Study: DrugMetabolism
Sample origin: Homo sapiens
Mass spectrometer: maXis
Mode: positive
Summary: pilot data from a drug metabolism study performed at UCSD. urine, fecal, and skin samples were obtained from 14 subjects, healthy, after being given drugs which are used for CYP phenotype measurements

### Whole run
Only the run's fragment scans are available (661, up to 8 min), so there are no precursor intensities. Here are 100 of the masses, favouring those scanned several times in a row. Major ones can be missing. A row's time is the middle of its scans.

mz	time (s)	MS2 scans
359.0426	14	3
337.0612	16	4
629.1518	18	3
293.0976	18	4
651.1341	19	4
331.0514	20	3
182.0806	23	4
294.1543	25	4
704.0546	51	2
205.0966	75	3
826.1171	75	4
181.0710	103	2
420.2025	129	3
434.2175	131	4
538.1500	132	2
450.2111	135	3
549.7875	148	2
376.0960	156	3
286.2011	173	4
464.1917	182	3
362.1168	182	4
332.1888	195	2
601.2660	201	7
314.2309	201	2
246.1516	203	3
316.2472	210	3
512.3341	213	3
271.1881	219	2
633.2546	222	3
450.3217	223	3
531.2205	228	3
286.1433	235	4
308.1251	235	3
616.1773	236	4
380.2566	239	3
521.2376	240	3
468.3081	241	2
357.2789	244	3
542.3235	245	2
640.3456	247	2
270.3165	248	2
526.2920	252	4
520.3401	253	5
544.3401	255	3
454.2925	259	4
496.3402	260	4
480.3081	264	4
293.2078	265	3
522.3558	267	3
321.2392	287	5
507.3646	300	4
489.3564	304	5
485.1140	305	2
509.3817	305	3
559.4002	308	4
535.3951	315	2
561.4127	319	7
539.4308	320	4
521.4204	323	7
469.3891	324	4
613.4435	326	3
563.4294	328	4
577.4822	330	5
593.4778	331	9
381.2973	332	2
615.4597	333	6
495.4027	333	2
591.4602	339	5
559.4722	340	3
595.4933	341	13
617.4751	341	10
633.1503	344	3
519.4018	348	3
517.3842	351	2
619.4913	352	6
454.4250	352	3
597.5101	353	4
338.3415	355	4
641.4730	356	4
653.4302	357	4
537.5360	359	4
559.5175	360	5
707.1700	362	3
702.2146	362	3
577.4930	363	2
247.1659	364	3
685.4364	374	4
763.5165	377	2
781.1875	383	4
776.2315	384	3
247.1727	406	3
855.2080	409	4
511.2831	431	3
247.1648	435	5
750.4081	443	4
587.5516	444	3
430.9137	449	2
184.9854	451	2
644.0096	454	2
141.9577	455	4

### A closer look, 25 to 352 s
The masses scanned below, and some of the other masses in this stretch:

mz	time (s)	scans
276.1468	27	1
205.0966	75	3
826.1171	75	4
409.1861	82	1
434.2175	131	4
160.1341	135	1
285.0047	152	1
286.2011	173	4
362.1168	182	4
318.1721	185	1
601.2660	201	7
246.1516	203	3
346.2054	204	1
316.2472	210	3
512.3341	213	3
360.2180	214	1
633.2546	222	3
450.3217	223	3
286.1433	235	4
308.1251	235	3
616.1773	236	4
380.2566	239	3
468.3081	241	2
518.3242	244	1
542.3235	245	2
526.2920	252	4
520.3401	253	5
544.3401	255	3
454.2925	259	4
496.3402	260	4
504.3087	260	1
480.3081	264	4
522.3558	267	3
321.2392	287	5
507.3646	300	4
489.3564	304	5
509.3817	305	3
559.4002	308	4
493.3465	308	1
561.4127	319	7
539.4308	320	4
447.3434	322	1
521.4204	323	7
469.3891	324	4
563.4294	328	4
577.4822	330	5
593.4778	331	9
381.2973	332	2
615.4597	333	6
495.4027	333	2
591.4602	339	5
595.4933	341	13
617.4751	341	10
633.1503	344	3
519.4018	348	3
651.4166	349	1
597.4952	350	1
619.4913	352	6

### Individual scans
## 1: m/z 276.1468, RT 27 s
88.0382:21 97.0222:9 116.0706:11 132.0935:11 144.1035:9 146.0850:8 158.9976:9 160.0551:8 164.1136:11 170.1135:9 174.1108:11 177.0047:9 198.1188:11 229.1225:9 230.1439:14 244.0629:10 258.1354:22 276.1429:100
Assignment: Best ion formula, uncertain: C12H22NO6+. This scan alone may not settle the call.

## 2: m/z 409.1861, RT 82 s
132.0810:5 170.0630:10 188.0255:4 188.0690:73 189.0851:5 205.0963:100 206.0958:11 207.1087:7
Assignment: Composition C22H25N4O4+; not identified further. Confidence 0.99.
Fragment ions: 207.1087 = C6H15N4O4+; 206.0958 = C15H12N+; 205.0963 = C11H13N2O2+; 189.0851 = C7H13N2O4+; 188.0690 = C11H10NO2+; 132.0810 = C9H10N+

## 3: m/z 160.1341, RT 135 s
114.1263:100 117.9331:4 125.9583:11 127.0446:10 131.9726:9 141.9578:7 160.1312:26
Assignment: Composition C8H18NO2+; not identified further. Confidence 1.00.
Fragment ions: 160.1312 = C8H18NO2+ (precursor); 114.1263 = C7H16N+ loss of CH2O2

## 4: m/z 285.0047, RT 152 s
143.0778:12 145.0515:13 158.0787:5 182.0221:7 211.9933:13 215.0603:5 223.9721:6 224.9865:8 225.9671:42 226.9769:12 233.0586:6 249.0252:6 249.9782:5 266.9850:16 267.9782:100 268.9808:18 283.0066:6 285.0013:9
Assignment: The ion is best explained as C11H7N2NaO4P+.

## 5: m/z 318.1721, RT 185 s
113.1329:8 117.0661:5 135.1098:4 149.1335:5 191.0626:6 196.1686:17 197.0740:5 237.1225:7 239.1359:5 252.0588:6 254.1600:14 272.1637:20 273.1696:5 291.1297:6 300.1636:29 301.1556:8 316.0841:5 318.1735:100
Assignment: Neutral losses: CH2O2 to 272.1637. Fragments with one fitting formula: 149.1335 C11H17+, 113.1329 C8H17+.

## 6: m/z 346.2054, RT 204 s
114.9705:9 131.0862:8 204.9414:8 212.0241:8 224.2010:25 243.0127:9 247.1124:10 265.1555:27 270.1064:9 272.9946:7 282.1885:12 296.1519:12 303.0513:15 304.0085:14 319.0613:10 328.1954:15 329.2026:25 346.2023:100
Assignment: Neutral losses: H2O to 328.1954, CH2O2 + H2O to 282.1885.

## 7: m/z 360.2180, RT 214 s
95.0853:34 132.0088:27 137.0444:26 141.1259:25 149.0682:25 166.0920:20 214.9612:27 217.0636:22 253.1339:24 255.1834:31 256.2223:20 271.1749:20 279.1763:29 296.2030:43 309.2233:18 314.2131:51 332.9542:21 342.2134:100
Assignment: Neutral losses: CH2O2 to 314.2131, CH2O2 + H2O to 296.2030.

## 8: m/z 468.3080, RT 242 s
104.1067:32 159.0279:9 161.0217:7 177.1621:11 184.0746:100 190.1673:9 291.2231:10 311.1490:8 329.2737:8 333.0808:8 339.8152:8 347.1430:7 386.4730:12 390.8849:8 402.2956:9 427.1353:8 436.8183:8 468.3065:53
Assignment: Lipid: LPC 14:0 (C22H46NO7P, [M+H]+). Branching and the place of the chain on the backbone are not determined.
Fragment ions: 468.3065 = C22H47NO7P+ (precursor); 177.1621 = C13H21+; 104.1067 = C5H14NO+

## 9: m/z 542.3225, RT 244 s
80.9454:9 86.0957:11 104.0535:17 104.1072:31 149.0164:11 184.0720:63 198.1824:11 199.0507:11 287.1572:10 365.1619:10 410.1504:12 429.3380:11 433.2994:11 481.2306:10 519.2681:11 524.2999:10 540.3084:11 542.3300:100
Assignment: Fragments are those of a lysophosphatidylcholine. Mass fits LPC 20:5, C28H48NO7P, as [M+H]+. Double-bond position and branching are not determined.
Fragment ions: 199.0507 = C9H12O3P+; 198.1824 = C12H24NO+; 184.0720 = C5H15NO4P+; 104.1072 = C5H14NO+; 86.0957 = C5H12N+

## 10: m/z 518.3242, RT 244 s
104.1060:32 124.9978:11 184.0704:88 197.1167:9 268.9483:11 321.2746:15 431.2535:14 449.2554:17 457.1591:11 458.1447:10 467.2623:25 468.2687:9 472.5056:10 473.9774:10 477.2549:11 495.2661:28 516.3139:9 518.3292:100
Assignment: Fragments are those of a lysophosphatidylcholine. Mass fits LPC 18:3, C26H48NO7P, as [M+H]+.
Fragment ions: 431.2535 = C22H40O6P+ loss of C4H9NO; 321.2746 = C21H37O2+; 197.1167 = C11H17O3+; 124.9978 = C2H6O4P+; 104.1060 = C5H14NO+

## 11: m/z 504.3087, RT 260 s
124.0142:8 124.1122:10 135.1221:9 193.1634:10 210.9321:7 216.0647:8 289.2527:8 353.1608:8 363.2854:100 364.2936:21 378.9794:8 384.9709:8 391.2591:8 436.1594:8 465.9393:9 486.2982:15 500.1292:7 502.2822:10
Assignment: Level 3: LPE 20:3 | C25H46NO7P | [M+H]+.
Fragment ions: 486.2982 = C25H45NO6P+ loss of H2O; 391.2591 = C20H40O5P+; 364.2936 = C19H43NO3P+; 363.2854 = C23H39O3+; 289.2527 = C20H33O+; 216.0647 = C12H10NO3+; 124.1122 = C8H14N+; 124.0142 = C2H7NO3P+

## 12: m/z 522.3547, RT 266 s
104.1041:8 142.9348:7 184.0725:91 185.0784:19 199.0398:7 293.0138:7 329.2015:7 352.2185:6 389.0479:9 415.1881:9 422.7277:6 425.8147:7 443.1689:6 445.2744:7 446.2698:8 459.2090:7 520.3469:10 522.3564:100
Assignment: Composition C26H53NO7P+; not identified further. Confidence 0.95.
Fragment ions: 522.3564 = C26H53NO7P+ (precursor); 184.0725 = C5H15NO4P+

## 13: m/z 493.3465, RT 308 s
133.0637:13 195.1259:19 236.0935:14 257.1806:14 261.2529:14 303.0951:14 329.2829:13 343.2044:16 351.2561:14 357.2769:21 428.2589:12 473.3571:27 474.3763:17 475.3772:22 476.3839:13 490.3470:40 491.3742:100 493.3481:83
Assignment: No confident match or formula.

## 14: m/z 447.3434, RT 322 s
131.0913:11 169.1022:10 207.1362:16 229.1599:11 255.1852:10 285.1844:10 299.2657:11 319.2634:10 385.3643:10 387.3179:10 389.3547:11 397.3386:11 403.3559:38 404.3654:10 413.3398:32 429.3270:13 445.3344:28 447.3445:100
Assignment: Best ion formula, uncertain: C28H47O4+. This scan alone may not settle the call.

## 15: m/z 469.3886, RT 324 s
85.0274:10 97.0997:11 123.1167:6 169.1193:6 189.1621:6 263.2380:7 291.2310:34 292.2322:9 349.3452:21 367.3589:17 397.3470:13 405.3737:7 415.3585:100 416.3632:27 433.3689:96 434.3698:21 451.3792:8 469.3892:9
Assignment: Best ion formula, uncertain: C28H53O5+. Confidence 0.74.
Fragment ions: 469.3892 = C28H53O5+ (precursor); 451.3792 = C28H51O4+ loss of H2O; 433.3689 = C28H49O3+ loss of 2 H2O; 415.3585 = C28H47O2+ loss of 3 H2O; 405.3737 = C27H49O2+ loss of CH2O2 + H2O; 397.3470 = C28H45O+; 367.3589 = C24H47O2+; 349.3452 = C24H45O+; 263.2380 = C18H31O+; 189.1621 = C14H21+; 123.1167 = C9H15+; 97.0997 = C7H13+; 85.0274 = C4H5O2+

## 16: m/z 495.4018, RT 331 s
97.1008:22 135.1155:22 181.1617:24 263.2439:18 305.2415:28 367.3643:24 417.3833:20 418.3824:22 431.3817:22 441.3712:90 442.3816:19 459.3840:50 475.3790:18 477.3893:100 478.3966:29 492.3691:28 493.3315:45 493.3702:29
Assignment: Best ion formula, uncertain: C30H55O5+. This scan alone may not settle the call. Confidence 0.81.
Structure candidates for C30H54O5 [M+H]+, most likely first: CC(C)(O)CCCC(C)(O)C1CCC2(C)C1C(O)CC1C3(C)CCC(O)C(C)(C)C3C(O)CC12C: 23%; CC(C)(O)C(O)CCC(C)(O)C1CCC2(C)C1C(O)CC1C3(C)CCC(O)C(C)(C)C3CCC12C: 4%; not listed: 73%
Fragment ions: 477.3893 = C30H53O4+ loss of H2O; 459.3840 = C30H51O3+ loss of 2 H2O; 441.3712 = C30H49O2+ loss of 3 H2O; 135.1155 = C10H15+; 97.1008 = C7H13+

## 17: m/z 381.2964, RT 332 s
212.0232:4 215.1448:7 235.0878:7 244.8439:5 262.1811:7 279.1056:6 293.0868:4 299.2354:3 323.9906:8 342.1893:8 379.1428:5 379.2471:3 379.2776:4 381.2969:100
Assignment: Composition C21H42NaO4+; not identified further. Another ion of the same compound would help confirm this.

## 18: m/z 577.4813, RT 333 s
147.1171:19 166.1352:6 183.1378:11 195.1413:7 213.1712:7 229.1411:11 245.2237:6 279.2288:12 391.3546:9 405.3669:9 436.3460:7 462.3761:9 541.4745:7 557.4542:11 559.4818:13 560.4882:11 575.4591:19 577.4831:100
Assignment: Best ion formula, uncertain: C36H65O5+. This scan alone may not settle the call.

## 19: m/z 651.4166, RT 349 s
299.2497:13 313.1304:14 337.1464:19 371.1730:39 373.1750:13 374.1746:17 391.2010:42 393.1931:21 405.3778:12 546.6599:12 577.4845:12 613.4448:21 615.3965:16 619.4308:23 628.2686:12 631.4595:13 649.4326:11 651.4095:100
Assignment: Neutral losses: 2 H2O to 615.3965.

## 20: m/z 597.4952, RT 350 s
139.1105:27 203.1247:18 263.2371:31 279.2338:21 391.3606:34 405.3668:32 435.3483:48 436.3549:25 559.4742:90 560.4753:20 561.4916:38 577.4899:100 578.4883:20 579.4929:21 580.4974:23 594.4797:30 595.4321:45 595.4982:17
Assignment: Neutral losses: HF to 577.4899.

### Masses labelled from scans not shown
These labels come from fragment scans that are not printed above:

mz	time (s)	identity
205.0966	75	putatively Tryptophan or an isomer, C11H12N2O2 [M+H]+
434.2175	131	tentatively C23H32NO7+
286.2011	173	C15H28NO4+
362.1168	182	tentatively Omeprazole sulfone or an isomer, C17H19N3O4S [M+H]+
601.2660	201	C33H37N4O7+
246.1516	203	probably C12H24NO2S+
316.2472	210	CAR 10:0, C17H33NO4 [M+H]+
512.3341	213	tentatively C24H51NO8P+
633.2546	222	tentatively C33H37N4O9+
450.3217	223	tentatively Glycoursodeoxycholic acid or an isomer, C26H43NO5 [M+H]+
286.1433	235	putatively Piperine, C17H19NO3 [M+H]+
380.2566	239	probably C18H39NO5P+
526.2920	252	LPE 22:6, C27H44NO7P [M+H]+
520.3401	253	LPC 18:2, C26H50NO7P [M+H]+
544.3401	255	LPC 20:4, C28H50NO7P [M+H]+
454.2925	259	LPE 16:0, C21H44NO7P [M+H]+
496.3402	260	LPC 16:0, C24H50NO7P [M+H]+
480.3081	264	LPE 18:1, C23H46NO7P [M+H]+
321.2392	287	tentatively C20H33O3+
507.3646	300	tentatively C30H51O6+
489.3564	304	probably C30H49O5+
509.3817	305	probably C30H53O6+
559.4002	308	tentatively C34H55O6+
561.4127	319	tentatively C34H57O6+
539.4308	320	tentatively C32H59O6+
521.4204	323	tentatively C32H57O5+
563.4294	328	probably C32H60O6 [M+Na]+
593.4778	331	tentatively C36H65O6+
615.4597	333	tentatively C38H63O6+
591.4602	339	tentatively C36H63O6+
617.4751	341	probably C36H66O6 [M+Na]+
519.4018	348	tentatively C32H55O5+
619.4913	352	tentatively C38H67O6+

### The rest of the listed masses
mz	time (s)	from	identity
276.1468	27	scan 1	tentatively C12H22NO6+
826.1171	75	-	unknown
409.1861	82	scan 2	C22H25N4O4+
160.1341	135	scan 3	C8H18NO2+
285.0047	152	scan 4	C11H7N2NaO4P+
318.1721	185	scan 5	unknown
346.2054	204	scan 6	unknown
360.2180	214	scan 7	unknown
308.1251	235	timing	probably [M+Na]+ of the molecule that gives 286.1433 (putatively Piperine)
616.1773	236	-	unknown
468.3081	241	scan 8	LPC 14:0, C22H46NO7P [M+H]+
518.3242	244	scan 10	LPC 18:3, C26H48NO7P [M+H]+
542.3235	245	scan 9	LPC 20:5, C28H48NO7P [M+H]+
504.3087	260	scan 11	LPE 20:3, C25H46NO7P [M+H]+
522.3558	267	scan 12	C26H53NO7P+
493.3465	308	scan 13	unknown
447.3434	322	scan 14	tentatively C28H47O4+
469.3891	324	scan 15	tentatively C28H53O5+
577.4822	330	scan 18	tentatively C36H65O5+
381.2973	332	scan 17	probably C21H42NaO4+
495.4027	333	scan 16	tentatively C30H55O5+
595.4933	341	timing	probably [M+H]+ of the molecule that gives 617.4751 (C36H66O6)
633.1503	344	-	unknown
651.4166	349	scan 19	unknown
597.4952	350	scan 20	unknown

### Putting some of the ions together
- At 235 s, 2 masses probably come from one molecule, putatively Piperine (C17H19NO3): 286.1433 [M+H]+ and 308.1251 [M+Na]+.
- At 341 s, 2 masses probably come from one molecule, C36H66O6: 617.4751 [M+Na]+ and 595.4933 [M+H]+.